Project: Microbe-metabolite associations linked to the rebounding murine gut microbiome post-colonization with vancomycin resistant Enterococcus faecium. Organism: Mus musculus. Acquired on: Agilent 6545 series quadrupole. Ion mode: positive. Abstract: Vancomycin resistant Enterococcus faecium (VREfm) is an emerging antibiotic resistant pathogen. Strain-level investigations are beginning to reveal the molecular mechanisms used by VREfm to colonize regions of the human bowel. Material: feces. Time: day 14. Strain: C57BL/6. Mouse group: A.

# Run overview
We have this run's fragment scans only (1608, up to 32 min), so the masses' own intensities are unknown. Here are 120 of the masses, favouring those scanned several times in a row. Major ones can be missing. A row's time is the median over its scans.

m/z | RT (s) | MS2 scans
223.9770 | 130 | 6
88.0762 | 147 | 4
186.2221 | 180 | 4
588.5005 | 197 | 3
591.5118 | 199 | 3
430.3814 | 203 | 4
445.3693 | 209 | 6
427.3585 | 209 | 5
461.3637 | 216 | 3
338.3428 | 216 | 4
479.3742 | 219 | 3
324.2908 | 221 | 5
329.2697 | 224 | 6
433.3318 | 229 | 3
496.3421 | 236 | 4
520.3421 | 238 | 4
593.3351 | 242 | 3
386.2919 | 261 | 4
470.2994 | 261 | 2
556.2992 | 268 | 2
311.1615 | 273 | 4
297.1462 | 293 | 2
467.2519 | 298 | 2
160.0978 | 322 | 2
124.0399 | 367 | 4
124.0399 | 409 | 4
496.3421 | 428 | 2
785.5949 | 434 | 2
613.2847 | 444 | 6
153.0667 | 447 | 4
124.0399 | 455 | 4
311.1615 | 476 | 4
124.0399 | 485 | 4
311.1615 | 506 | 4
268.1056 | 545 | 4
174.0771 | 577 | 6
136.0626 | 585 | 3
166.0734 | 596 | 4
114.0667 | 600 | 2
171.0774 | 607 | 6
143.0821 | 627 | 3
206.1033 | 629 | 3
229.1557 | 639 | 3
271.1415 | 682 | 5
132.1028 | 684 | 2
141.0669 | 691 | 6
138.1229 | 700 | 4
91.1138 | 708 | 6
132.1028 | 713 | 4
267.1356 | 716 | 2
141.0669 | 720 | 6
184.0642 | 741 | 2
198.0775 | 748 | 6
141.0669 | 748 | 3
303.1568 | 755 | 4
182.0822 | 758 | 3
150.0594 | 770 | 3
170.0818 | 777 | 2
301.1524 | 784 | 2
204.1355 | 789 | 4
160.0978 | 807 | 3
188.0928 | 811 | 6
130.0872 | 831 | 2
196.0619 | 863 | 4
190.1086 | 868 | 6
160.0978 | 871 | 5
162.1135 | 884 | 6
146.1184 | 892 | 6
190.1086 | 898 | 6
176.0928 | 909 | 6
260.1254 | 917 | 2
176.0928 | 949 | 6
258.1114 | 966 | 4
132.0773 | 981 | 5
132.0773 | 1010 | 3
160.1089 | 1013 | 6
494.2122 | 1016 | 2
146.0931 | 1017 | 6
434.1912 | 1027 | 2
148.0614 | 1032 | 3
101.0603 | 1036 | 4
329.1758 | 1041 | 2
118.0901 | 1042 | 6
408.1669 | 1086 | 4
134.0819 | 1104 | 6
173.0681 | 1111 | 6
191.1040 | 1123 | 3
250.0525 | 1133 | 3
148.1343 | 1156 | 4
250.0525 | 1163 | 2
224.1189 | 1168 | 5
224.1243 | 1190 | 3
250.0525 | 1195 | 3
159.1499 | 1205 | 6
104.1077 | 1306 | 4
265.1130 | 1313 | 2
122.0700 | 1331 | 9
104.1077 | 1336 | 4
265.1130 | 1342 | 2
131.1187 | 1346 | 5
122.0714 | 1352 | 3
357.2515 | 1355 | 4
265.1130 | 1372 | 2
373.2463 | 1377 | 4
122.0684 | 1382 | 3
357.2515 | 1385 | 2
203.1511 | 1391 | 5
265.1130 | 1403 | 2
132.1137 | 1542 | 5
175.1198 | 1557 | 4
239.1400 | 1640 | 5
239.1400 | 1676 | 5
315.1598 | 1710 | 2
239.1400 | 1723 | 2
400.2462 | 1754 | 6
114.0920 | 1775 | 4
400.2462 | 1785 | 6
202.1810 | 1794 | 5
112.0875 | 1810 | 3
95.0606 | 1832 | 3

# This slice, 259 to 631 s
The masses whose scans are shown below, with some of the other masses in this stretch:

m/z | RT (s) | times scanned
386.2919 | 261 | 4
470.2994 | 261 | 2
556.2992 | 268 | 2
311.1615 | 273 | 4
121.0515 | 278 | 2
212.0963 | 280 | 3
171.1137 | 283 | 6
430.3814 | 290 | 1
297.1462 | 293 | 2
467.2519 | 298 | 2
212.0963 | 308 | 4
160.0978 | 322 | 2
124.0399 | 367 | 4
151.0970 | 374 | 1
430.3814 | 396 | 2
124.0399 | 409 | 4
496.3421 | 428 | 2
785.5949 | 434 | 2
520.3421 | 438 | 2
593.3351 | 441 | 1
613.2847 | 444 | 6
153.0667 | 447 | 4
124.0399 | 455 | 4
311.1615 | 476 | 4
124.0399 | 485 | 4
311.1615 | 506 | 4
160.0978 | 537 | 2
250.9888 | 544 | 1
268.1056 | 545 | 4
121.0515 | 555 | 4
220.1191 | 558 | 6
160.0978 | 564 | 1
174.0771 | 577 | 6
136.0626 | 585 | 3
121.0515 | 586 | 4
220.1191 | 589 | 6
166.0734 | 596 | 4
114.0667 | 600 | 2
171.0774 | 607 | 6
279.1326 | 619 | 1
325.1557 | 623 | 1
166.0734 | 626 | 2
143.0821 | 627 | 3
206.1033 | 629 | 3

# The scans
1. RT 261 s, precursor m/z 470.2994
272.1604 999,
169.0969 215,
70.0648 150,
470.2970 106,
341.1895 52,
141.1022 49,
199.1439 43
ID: Fragments with one fitting formula: 169.0969 C8H13N2O2+, 70.0648 C4H8N+. Ranked ion formulas (unconfirmed): C22H40N5O6+, score 0.20.

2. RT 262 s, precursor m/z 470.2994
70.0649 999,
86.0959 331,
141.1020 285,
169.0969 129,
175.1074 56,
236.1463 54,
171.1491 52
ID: Ion formula probably C22H40N5O6+.
Assigned peaks: 175.1074 = C7H15N2O3+ | 171.1491 = C9H19N2O+ | 169.0969 = C8H13N2O2+ | 141.1020 = C7H13N2O+ | 86.0959 = C5H12N+ | 70.0649 = C4H8N+

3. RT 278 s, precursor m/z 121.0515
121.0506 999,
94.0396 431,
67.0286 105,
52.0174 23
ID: Likely Purine, c1ncc2nc[nH]c2n1 (C5H4N4, [M+H]+).
Possible structures for C5H4N4 [M+H]+ (probability): Purine, c1ncc2nc[nH]c2n1 (0.86) | something else (0.14)
Assigned peaks: 121.0506 = C5H5N4+ precursor | 94.0396 = C4H4N3+ loss of HCN | 67.0286 = C3H3N2+ loss of C2H2N2 | 52.0174 = C3H2N+ loss of C2H3N3

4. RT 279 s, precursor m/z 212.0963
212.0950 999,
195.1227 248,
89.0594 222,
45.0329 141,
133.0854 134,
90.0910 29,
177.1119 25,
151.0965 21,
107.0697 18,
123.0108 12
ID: Composition C7H18NO4S+; not identified further.
Assigned peaks: 212.0950 = C7H18NO4S+ precursor | 151.0965 = C6H15O4+ loss of CH3NS | 133.0854 = C6H13O3+ loss of CH5NOS | 123.0108 = C3H7O3S+ loss of C4H11NO | 107.0697 = C4H11O3+ | 90.0910 = C4H12NO+ | 89.0594 = C4H9O2+ | 45.0329 = C2H5O+

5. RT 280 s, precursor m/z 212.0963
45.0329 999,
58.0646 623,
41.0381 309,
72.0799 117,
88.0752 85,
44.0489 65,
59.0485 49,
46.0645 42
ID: Likely C[N+](C)(CCO)CCCS(=O)(=O)[O-] (C7H18NO4S, [M]+). Class: Organic sulfonic acids and derivatives.
Possible structures for C7H17NO4S [M]+ (probability): C[N+](C)(CCO)CCCS(=O)(=O)[O-] (0.81) | something else (0.19)
Assigned peaks: 88.0752 = C4H10NO+ | 72.0799 = C4H10N+ | 59.0485 = C3H7O+ | 58.0646 = C3H8N+ dimethyliminium | 46.0645 = C2H8N+ | 45.0329 = C2H5O+ | 44.0489 = C2H6N+ | 41.0381 = C3H5+

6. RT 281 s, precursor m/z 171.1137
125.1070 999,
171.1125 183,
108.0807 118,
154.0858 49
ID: C8H15N2O2+; most likely C8H14N2O2 as [M+H]+. No structure assigned.
Assigned peaks: 171.1125 = C8H15N2O2+ precursor | 154.0858 = C8H12NO2+ loss of NH3 | 125.1070 = C7H13N2+ loss of CH2O2 | 108.0807 = C7H10N+ loss of CH5NO2

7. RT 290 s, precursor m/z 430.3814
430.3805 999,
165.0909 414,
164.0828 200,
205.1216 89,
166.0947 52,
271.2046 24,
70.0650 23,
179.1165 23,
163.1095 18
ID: Fragments with one fitting formula: 165.0909 C10H13O2+, 70.0650 C4H8N+.

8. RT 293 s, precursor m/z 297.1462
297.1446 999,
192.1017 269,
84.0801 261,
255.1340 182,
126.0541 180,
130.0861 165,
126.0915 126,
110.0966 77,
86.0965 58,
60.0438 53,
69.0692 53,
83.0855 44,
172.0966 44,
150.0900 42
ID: C14H21N2O5+; most likely C14H20N2O5 as [M+H]+. No structure assigned. Class: Carboxylic acids and derivatives.
Possible structures for C14H20N2O5 [M+H]+ (probability): CC(=O)NC(CCCCn1cc(O)c(=O)cc1C)C(=O)O (in silico) (0.11) | CC(=O)NC(CCCCn1ccc(=O)c(O)c1C)C(=O)O (in silico) (0.07) | something else (0.82)
Assigned peaks: 297.1446 = C14H21N2O5+ precursor | 255.1340 = C12H19N2O4+ loss of C2H2O | 192.1017 = C11H14NO2+ | 172.0966 = C8H14NO3+ | 130.0861 = C6H12NO2+ | 126.0915 = C7H12NO+ | 126.0541 = C6H8NO2+ | 110.0966 = C7H12N+ | 86.0965 = C5H12N+ | 84.0801 = C5H10N+ | 83.0855 = C6H11+ | 69.0692 = C5H9+ | 60.0438 = C2H6NO+

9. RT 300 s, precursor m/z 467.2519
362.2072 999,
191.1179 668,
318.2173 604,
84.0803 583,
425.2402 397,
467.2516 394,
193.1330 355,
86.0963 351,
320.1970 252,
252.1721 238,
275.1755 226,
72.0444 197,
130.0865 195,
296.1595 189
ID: C22H35N4O7+; most likely C22H34N4O7 as [M+H]+. No structure assigned.
Possible structures for C22H34N4O7 [M+H]+ (probability): CC(=O)NC(CCCCN=c1ccn(CCCCC(NC(C)=O)C(=O)O)c(C)c1O)C(=O)O (0.10) | something else (0.90)
Assigned peaks: 467.2516 = C22H35N4O7+ precursor | 362.2072 = C19H28N3O4+ | 320.1970 = C17H26N3O3+ | 318.2173 = C18H28N3O2+ | 296.1595 = C14H22N3O4+ | 275.1755 = C16H23N2O2+ | 252.1721 = C15H24O3+• | 193.1330 = C11H17N2O+ | 191.1179 = C11H15N2O+ | 130.0865 = C6H12NO2+ | 86.0963 = C5H12N+ | 84.0803 = C5H10N+ | 72.0444 = C3H6NO+

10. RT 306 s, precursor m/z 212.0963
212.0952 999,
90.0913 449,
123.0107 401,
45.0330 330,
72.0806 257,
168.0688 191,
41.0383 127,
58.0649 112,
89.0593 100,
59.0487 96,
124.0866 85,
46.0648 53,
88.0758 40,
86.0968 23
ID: Composition C7H18NO4S+; not identified further.
Assigned peaks: 212.0952 = C7H18NO4S+ precursor | 168.0688 = C5H14NO3S+ loss of C2H4O | 123.0107 = C3H7O3S+ loss of C4H11NO | 90.0913 = C4H12NO+ | 89.0593 = C4H9O2+ | 88.0758 = C4H10NO+ | 86.0968 = C5H12N+ | 72.0806 = C4H10N+ | 59.0487 = C3H7O+ | 58.0649 = C3H8N+ | 46.0648 = C2H8N+ | 45.0330 = C2H5O+ | 41.0383 = C3H5+

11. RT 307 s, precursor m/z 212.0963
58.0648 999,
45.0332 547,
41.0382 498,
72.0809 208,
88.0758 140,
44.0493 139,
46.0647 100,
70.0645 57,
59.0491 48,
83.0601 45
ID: Likely C[N+](C)(CCO)CCCS(=O)(=O)[O-] (C7H18NO4S, [M]+).
Possible structures for C7H17NO4S [M]+ (probability): C[N+](C)(CCO)CCCS(=O)(=O)[O-] (0.81) | something else (0.19)
Assigned peaks: 88.0758 = C4H10NO+ | 72.0809 = C4H10N+ | 70.0645 = C4H8N+ | 59.0491 = C3H7O+ | 58.0648 = C3H8N+ dimethyliminium | 46.0647 = C2H8N+ | 45.0332 = C2H5O+ | 44.0493 = C2H6N+ | 41.0382 = C3H5+

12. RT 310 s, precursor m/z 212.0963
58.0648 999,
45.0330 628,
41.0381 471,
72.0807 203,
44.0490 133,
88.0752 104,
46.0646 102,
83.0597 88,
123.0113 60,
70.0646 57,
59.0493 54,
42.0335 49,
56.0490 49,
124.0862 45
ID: Likely C[N+](C)(CCO)CCCS(=O)(=O)[O-] (C7H18NO4S, [M]+).
Possible structures for C7H17NO4S [M]+ (probability): C[N+](C)(CCO)CCCS(=O)(=O)[O-] (0.81) | something else (0.19)
Assigned peaks: 123.0113 = C3H7O3S+ loss of C4H11NO | 88.0752 = C4H10NO+ | 72.0807 = C4H10N+ | 70.0646 = C4H8N+ | 59.0493 = C3H7O+ | 58.0648 = C3H8N+ dimethyliminium | 56.0490 = C3H6N+ | 46.0646 = C2H8N+ | 45.0330 = C2H5O+ | 44.0490 = C2H6N+ | 42.0335 = C2H4N+ | 41.0381 = C3H5+

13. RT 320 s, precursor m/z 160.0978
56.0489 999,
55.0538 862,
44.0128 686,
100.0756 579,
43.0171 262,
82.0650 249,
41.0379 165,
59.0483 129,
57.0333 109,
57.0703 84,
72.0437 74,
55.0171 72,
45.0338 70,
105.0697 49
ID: [M+H]+ of C7H13NO3; a weak lead is C2:0 N-Acyl 5-aminovaleric acid, CC(=O)NCCCCC(=O)O or something close to it.
Possible structures for C7H13NO3 [M+H]+ (probability): C2:0 N-Acyl 5-aminovaleric acid, CC(=O)NCCCCC(=O)O (0.38) | something else (0.62)
Assigned peaks: 100.0756 = C5H10NO+ loss of C2H4O2 | 82.0650 = C5H8N+ loss of C2H6O3 | 72.0437 = C3H6NO+ loss of C4H8O2 | 59.0483 = C3H7O+ | 57.0703 = C4H9+ | 57.0333 = C3H5O+ | 56.0489 = C3H6N+ | 55.0538 = C4H7+ | 55.0171 = C3H3O+ | 45.0338 = C2H5O+ | 44.0128 = CH2NO+ | 43.0171 = C2H3O+ | 41.0379 = C3H5+

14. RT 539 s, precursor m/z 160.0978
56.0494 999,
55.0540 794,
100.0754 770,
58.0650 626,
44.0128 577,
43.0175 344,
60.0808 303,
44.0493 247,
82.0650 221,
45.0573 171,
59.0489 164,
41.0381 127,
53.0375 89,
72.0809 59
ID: [M+H]+ of C7H13NO3; a weak lead is C2:0 N-Acyl 5-aminovaleric acid, CC(=O)NCCCCC(=O)O or something close to it. Class: Fatty Acyls.
Possible structures for C7H13NO3 [M+H]+ (probability): C2:0 N-Acyl 5-aminovaleric acid, CC(=O)NCCCCC(=O)O (0.37) | something else (0.63)
Assigned peaks: 100.0754 = C5H10NO+ loss of C2H4O2 | 82.0650 = C5H8N+ loss of C2H6O3 | 72.0809 = C4H10N+ loss of C3H4O3 | 60.0808 = C3H10N+ | 59.0489 = C3H7O+ | 58.0650 = C3H8N+ | 56.0494 = C3H6N+ | 55.0540 = C4H7+ | 53.0375 = C4H5+ | 44.0493 = C2H6N+ | 44.0128 = CH2NO+ | 43.0175 = C2H3O+ | 41.0381 = C3H5+

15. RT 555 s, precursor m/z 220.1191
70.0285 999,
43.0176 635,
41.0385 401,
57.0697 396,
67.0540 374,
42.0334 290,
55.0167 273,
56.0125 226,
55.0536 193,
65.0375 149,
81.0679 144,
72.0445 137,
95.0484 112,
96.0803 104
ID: Formula C9H17NO5, ion [M+H]+. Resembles pantothenic acid (CC(C)(CO)C(O)C(=O)NCCC(=O)O) but not peak for peak; possibly an isomer.
Assigned peaks: 96.0803 = C6H10N+ | 95.0484 = C6H7O+ | 72.0445 = C3H6NO+ | 70.0285 = C3H4NO+ | 67.0540 = C5H7+ | 57.0697 = C4H9+ | 56.0125 = C2H2NO+ | 55.0536 = C4H7+ | 43.0176 = C2H3O+ | 42.0334 = C2H4N+ | 41.0385 = C3H5+

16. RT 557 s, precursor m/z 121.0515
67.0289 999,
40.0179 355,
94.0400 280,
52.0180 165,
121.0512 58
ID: C5H4N4, seen as [M+H]+. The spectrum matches Purine, c1ncc2nc[nH]c2n1 (MSI level 2).
Assigned peaks: 121.0512 = C5H5N4+ precursor | 94.0400 = C4H4N3+ loss of HCN | 67.0289 = C3H3N2+ loss of C2H2N2 | 52.0180 = C3H2N+ loss of C2H3N3 | 40.0179 = C2H2N+ loss of C3H3N3

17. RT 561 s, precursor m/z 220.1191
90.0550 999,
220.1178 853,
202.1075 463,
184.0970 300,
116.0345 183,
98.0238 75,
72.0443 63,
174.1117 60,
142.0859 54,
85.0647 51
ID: C9H17NO5, seen as [M+H]+. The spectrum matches pantothenic acid, O=C(NCCC(=O)O)C(O)C(C)(C)CO (MSI level 2).
Assigned peaks: 220.1178 = C9H18NO5+ precursor | 202.1075 = C9H16NO4+ loss of H2O | 184.0970 = C9H14NO3+ loss of 2 H2O | 174.1117 = C8H16NO3+ loss of CH2O2 | 142.0859 = C7H12NO2+ loss of C2H6O3 | 116.0345 = C4H6NO3+ from *C(=O)NCCC(=O)O | 98.0238 = C4H4NO2+ | 90.0550 = C3H8NO2+ | 85.0647 = C5H9O+ | 72.0443 = C3H6NO+

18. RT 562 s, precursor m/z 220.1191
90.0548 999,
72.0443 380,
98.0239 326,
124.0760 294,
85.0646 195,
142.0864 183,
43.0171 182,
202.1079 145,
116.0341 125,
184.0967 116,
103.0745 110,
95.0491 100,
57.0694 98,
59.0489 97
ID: pantothenic acid, C9H17NO5, [M+H]+, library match (level 2). SMILES CC(C)(CO)C(O)C(=O)NCCC(=O)O.
Assigned peaks: 202.1079 = C9H16NO4+ loss of H2O | 184.0967 = C9H14NO3+ loss of 2 H2O | 142.0864 = C7H12NO2+ loss of C2H6O3 | 124.0760 = C7H10NO+ | 116.0341 = C4H6NO3+ from *C(=O)NCCC(=O)O | 103.0745 = C5H11O2+ from *C(O)C(C)(C)CO | 98.0239 = C4H4NO2+ | 95.0491 = C6H7O+ | 90.0548 = C3H8NO2+ | 85.0646 = C5H9O+ | 72.0443 = C3H6NO+ | 59.0489 = C3H7O+ | 57.0694 = C4H9+

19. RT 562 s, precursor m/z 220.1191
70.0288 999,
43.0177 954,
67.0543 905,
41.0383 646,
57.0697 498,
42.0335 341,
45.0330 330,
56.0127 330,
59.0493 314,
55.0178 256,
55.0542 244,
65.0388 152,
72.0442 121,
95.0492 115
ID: [M+H]+, C9H17NO5, CC(C)(CO)C(O)C(=O)NCCC(=O)O, pantothenic acid [level 2].
Assigned peaks: 95.0492 = C6H7O+ | 72.0442 = C3H6NO+ | 70.0288 = C3H4NO+ | 67.0543 = C5H7+ | 65.0388 = C5H5+ | 59.0493 = C3H7O+ | 57.0697 = C4H9+ | 56.0127 = C2H2NO+ | 55.0542 = C4H7+ | 55.0178 = C3H3O+ | 45.0330 = C2H5O+ | 43.0177 = C2H3O+ | 42.0335 = C2H4N+ | 41.0383 = C3H5+

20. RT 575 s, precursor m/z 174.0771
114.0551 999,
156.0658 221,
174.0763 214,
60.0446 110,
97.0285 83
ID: Composition C7H12NO4+; not identified further.
Possible structures for C7H13NO5 [M+H-H2O]+ (probability): N-[(2S,3S,4R)-1,2,4-trihydroxy-5-oxopentan-3-yl]acetamide, CC(=O)NC(C(O)C=O)C(O)CO (0.24) | something else (0.76)
Assigned peaks: 174.0763 = C7H12NO4+ precursor | 156.0658 = C7H10NO3+ loss of H2O | 114.0551 = C5H8NO2+ loss of C2H4O2 | 97.0285 = C5H5O2+ loss of C2H7NO2 | 60.0446 = C2H6NO+

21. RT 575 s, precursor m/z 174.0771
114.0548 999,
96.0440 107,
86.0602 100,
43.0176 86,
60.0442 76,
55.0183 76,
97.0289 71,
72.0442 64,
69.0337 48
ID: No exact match. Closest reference: Methyl aminolevulinate, COC(=O)CCC(=O)CN ([M+H]+ 146.0812), shifted by +27.9949 (+CO). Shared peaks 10, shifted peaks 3. Ion C7H12NO4+, neutral C7H11NO4. The scaffold is a hypothesis.
Assigned peaks: 114.0548 = C5H8NO2+ loss of C2H4O2 | 97.0289 = C5H5O2+ loss of C2H7NO2 | 96.0440 = C5H6NO+ loss of C2H6O3 | 86.0602 = C4H8NO+ loss of C3H4O3 | 72.0442 = C3H6NO+ | 69.0337 = C4H5O+ | 60.0442 = C2H6NO+ | 55.0183 = C3H3O+ | 43.0176 = C2H3O+

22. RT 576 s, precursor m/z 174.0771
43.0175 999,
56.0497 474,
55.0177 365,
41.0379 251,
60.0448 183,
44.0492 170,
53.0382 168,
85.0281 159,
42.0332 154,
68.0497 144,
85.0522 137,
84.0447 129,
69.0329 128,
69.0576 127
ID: Composition C7H12NO4+; not identified further.
Assigned peaks: 85.0281 = C4H5O2+ loss of C3H7NO2 | 84.0447 = C4H6NO+ loss of C3H6O3 | 69.0329 = C4H5O+ | 68.0497 = C4H6N+ | 60.0448 = C2H6NO+ | 56.0497 = C3H6N+ | 55.0177 = C3H3O+ | 53.0382 = C4H5+ | 44.0492 = C2H6N+ | 43.0175 = C2H3O+ | 42.0332 = C2H4N+ | 41.0379 = C3H5+

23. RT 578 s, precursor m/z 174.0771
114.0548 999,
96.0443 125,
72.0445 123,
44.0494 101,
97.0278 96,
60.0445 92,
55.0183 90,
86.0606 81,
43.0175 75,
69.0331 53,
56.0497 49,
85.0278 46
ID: Level 3: related to the [M+H]+ ion of Methyl aminolevulinate, COC(=O)CCC(=O)CN, with +CO (+27.9949 Da). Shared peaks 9, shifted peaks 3. Likely C7H11NO4, observed as [M+H]+. The link is tentative.
Assigned peaks: 114.0548 = C5H8NO2+ loss of C2H4O2 | 97.0278 = C5H5O2+ loss of C2H7NO2 | 96.0443 = C5H6NO+ loss of C2H6O3 | 86.0606 = C4H8NO+ loss of C3H4O3 | 72.0445 = C3H6NO+ | 69.0331 = C4H5O+ | 60.0445 = C2H6NO+ | 56.0497 = C3H6N+ | 55.0183 = C3H3O+ | 44.0494 = C2H6N+ | 43.0175 = C2H3O+

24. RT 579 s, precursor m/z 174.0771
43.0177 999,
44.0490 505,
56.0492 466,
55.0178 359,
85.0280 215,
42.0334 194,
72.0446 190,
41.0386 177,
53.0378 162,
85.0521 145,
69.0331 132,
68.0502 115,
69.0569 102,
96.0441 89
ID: Composition C7H12NO4+; not identified further.
Assigned peaks: 96.0441 = C5H6NO+ loss of C2H6O3 | 85.0280 = C4H5O2+ loss of C3H7NO2 | 72.0446 = C3H6NO+ | 69.0331 = C4H5O+ | 68.0502 = C4H6N+ | 56.0492 = C3H6N+ | 55.0178 = C3H3O+ | 53.0378 = C4H5+ | 44.0490 = C2H6N+ | 43.0177 = C2H3O+ | 42.0334 = C2H4N+ | 41.0386 = C3H5+

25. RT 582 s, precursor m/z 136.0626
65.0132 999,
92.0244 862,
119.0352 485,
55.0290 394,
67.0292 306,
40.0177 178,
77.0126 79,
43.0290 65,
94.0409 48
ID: C5H5N5, seen as [M+H]+. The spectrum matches Adenine, Nc1ncnc2[nH]cnc12 (MSI level 2).
Assigned peaks: 119.0352 = C5H3N4+ loss of NH3 | 92.0244 = C4H2N3+ loss of CH4N2 | 77.0126 = C4HN2+ loss of CH5N3 | 67.0292 = C3H3N2+ loss of C2H3N3 | 65.0132 = C3HN2+ loss of C2H5N3 | 55.0290 = C2H3N2+ loss of C3H3N3 | 40.0177 = C2H2N+ loss of C3H4N4

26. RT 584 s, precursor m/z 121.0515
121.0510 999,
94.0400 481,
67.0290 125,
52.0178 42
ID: Purine, C5H4N4, [M+H]+, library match (level 2). SMILES c1ncc2nc[nH]c2n1.
Assigned peaks: 121.0510 = C5H5N4+ precursor | 94.0400 = C4H4N3+ loss of HCN | 67.0290 = C3H3N2+ loss of C2H2N2 | 52.0178 = C3H2N+ loss of C2H3N3

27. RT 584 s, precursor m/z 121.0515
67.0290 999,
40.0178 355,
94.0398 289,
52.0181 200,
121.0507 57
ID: Neutral formula C5H4N4 ([M+H]+); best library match Purine, SMILES c1ncc2nc[nH]c2n1.
Assigned peaks: 121.0507 = C5H5N4+ precursor | 94.0398 = C4H4N3+ loss of HCN | 67.0290 = C3H3N2+ loss of C2H2N2 | 52.0181 = C3H2N+ loss of C2H3N3 | 40.0178 = C2H2N+ loss of C3H3N3

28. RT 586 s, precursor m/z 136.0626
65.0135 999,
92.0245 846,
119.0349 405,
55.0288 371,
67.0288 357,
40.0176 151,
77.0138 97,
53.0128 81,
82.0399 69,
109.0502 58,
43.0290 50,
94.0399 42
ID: Neutral formula C5H5N5 ([M+H]+); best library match Adenine, SMILES c1nc(N)c2nc[nH]c2n1.
Assigned peaks: 119.0349 = C5H3N4+ loss of NH3 | 109.0502 = C4H5N4+ loss of HCN | 94.0399 = C4H4N3+ loss of CH2N2 | 92.0245 = C4H2N3+ loss of CH4N2 | 82.0399 = C3H4N3+ loss of C2H2N2 | 77.0138 = C4HN2+ loss of CH5N3 | 67.0288 = C3H3N2+ loss of C2H3N3 | 65.0135 = C3HN2+ loss of C2H5N3 | 55.0288 = C2H3N2+ loss of C3H3N3 | 53.0128 = C2HN2+ loss of C3H5N3 | 40.0176 = C2H2N+ loss of C3H4N4

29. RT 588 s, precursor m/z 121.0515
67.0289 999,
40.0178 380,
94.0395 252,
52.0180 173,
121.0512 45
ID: [M+H]+, C5H4N4, c1ncc2nc[nH]c2n1, Purine [level 2].
Assigned peaks: 121.0512 = C5H5N4+ precursor | 94.0395 = C4H4N3+ loss of HCN | 67.0289 = C3H3N2+ loss of C2H2N2 | 52.0180 = C3H2N+ loss of C2H3N3 | 40.0178 = C2H2N+ loss of C3H3N3

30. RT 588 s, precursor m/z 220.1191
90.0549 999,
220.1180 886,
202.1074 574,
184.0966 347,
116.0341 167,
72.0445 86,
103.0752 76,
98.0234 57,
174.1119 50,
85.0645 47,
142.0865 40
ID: C9H17NO5, seen as [M+H]+. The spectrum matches pantothenic acid, CC(C)(CO)C(O)C(=O)NCCC(=O)O (MSI level 2).
Assigned peaks: 220.1180 = C9H18NO5+ precursor | 202.1074 = C9H16NO4+ loss of H2O | 184.0966 = C9H14NO3+ loss of 2 H2O | 174.1119 = C8H16NO3+ loss of CH2O2 | 142.0865 = C7H12NO2+ loss of C2H6O3 | 116.0341 = C4H6NO3+ from *C(=O)NCCC(=O)O | 103.0752 = C5H11O2+ from *C(O)C(C)(C)CO | 98.0234 = C4H4NO2+ | 90.0549 = C3H8NO2+ | 85.0645 = C5H9O+ | 72.0445 = C3H6NO+

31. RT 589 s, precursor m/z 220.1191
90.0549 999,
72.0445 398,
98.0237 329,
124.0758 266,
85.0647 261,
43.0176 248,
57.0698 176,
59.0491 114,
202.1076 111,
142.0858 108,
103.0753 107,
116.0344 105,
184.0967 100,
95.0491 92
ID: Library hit: pantothenic acid; C9H17NO5; [M+H]+; OC(=O)CCNC(=O)C(O)C(C)(C)CO.
Assigned peaks: 202.1076 = C9H16NO4+ loss of H2O | 184.0967 = C9H14NO3+ loss of 2 H2O | 142.0858 = C7H12NO2+ loss of C2H6O3 | 124.0758 = C7H10NO+ | 116.0344 = C4H6NO3+ from *C(=O)NCCC(=O)O | 103.0753 = C5H11O2+ from *C(O)C(C)(C)CO | 98.0237 = C4H4NO2+ | 95.0491 = C6H7O+ | 90.0549 = C3H8NO2+ | 85.0647 = C5H9O+ | 72.0445 = C3H6NO+ | 59.0491 = C3H7O+ | 57.0698 = C4H9+ | 43.0176 = C2H3O+

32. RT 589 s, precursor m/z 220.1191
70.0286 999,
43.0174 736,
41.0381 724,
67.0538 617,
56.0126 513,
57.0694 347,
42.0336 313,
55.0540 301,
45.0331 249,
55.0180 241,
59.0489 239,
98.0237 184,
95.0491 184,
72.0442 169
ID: Putatively pantothenic acid (C9H17NO5, [M+H]+): CC(C)(CO)C(O)C(=O)NCCC(=O)O.
Assigned peaks: 98.0237 = C4H4NO2+ | 95.0491 = C6H7O+ | 72.0442 = C3H6NO+ | 70.0286 = C3H4NO+ | 67.0538 = C5H7+ | 59.0489 = C3H7O+ | 57.0694 = C4H9+ | 56.0126 = C2H2NO+ | 55.0540 = C4H7+ | 55.0180 = C3H3O+ | 45.0331 = C2H5O+ | 43.0174 = C2H3O+ | 42.0336 = C2H4N+ | 41.0381 = C3H5+

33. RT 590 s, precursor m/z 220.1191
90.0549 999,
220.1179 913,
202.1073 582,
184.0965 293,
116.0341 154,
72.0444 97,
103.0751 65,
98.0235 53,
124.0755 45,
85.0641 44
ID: pantothenic acid, C9H17NO5, [M+H]+, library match (level 2). SMILES CC(C)(CO)C(O)C(=O)NCCC(=O)O.
Assigned peaks: 220.1179 = C9H18NO5+ precursor | 202.1073 = C9H16NO4+ loss of H2O | 184.0965 = C9H14NO3+ loss of 2 H2O | 124.0755 = C7H10NO+ | 116.0341 = C4H6NO3+ from *C(=O)NCCC(=O)O | 103.0751 = C5H11O2+ from *C(O)C(C)(C)CO | 98.0235 = C4H4NO2+ | 90.0549 = C3H8NO2+ | 85.0641 = C5H9O+ | 72.0444 = C3H6NO+

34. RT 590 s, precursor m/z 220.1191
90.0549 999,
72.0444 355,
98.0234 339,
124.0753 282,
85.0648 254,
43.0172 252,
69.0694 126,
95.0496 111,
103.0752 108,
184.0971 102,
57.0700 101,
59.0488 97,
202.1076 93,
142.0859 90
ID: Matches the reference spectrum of pantothenic acid. Formula C9H17NO5, ion [M+H]+, structure CC(C)(CO)C(O)C(=O)NCCC(=O)O.
Assigned peaks: 202.1076 = C9H16NO4+ loss of H2O | 184.0971 = C9H14NO3+ loss of 2 H2O | 142.0859 = C7H12NO2+ loss of C2H6O3 | 124.0753 = C7H10NO+ | 103.0752 = C5H11O2+ from *C(O)C(C)(C)CO | 98.0234 = C4H4NO2+ | 95.0496 = C6H7O+ | 90.0549 = C3H8NO2+ | 85.0648 = C5H9O+ | 72.0444 = C3H6NO+ | 69.0694 = C5H9+ | 59.0488 = C3H7O+ | 57.0700 = C4H9+ | 43.0172 = C2H3O+

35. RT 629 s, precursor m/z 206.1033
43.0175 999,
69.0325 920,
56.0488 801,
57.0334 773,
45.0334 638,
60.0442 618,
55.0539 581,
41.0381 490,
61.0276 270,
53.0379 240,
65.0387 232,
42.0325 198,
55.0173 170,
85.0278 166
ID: C8H16NO5+; most likely C8H15NO5 as [M+H]+. No structure assigned.
Possible structures for C8H15NO5 [M+H]+ (probability): 1-Deoxy-N-acetylglucosamine, CC(=O)NC1COC(CO)C(O)C1O (0.18) | CC(=O)NC1C(O)COC(CO)C1O (0.06) | CC(=O)NCC1OC(CO)C(O)C1O (0.04) | CC(=O)NC1C(CO)OCC(O)C1O (0.03) | something else (0.69)
Assigned peaks: 85.0278 = C4H5O2+ | 69.0325 = C4H5O+ | 65.0387 = C5H5+ | 61.0276 = C2H5O2+ | 60.0442 = C2H6NO+ | 57.0334 = C3H5O+ | 56.0488 = C3H6N+ | 55.0539 = C4H7+ | 55.0173 = C3H3O+ | 53.0379 = C4H5+ | 45.0334 = C2H5O+ | 43.0175 = C2H3O+ | 41.0381 = C3H5+

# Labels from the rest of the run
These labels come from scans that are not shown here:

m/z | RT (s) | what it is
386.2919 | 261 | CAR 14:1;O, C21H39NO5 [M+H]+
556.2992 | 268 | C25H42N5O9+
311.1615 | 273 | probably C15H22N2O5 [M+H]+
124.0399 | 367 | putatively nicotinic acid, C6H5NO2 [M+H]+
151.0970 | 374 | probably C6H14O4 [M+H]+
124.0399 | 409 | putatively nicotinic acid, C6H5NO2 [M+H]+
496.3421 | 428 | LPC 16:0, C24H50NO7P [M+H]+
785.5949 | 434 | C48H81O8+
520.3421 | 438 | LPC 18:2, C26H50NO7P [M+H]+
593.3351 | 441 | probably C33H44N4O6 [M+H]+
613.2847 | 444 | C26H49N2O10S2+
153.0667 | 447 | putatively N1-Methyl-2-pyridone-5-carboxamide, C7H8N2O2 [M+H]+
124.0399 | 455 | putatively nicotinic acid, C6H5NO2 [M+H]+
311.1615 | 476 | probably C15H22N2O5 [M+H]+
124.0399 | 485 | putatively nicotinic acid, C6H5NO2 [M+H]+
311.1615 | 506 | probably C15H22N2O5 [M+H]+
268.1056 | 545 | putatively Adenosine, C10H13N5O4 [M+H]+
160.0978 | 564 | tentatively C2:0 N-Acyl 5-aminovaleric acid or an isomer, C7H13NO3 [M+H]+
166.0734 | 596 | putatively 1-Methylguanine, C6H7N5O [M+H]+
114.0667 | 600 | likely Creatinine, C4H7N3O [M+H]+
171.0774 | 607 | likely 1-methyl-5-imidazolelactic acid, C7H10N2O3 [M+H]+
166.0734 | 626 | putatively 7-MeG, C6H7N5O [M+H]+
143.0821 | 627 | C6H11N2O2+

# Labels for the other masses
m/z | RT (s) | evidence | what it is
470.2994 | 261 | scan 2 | tentatively C22H40N5O6+
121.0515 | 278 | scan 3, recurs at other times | likely Purine, C5H4N4 [M+H]+ (perhaps background, or a peak's tail)
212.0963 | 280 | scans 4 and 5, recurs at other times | likely C[N+](C)(CCO)CCCS(=O)(=O)[O-], C7H18NO4S [M]+, usually a lab contaminant (perhaps background, or a peak's tail)
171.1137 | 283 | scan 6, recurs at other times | probably C8H14N2O2 [M+H]+ (perhaps background, or a peak's tail)
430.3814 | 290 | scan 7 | unknown
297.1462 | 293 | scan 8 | probably C14H20N2O5 [M+H]+
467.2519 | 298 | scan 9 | probably C22H34N4O7 [M+H]+
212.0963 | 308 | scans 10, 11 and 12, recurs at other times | likely C[N+](C)(CCO)CCCS(=O)(=O)[O-], C7H18NO4S [M]+, usually a lab contaminant (perhaps background, or a peak's tail)
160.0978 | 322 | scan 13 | tentatively C2:0 N-Acyl 5-aminovaleric acid or an isomer, C7H13NO3 [M+H]+
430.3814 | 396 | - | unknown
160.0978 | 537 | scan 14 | tentatively C2:0 N-Acyl 5-aminovaleric acid or an isomer, C7H13NO3 [M+H]+
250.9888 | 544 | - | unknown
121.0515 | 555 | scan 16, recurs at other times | putatively Purine, C5H4N4 [M+H]+ (perhaps background, or a peak's tail)
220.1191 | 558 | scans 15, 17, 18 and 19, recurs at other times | putatively pantothenic acid, C9H17NO5 [M+H]+ (perhaps background, or a peak's tail)
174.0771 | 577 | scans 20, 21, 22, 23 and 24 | probably C7H11NO4 [M+H]+
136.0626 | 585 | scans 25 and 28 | putatively Adenine, C5H5N5 [M+H]+
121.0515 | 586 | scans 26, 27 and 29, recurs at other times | putatively Purine, C5H4N4 [M+H]+ (perhaps background, or a peak's tail)
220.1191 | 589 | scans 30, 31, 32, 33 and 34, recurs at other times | putatively pantothenic acid, C9H17NO5 [M+H]+ (perhaps background, or a peak's tail)
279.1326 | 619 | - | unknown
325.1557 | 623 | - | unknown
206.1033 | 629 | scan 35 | probably C8H15NO5 [M+H]+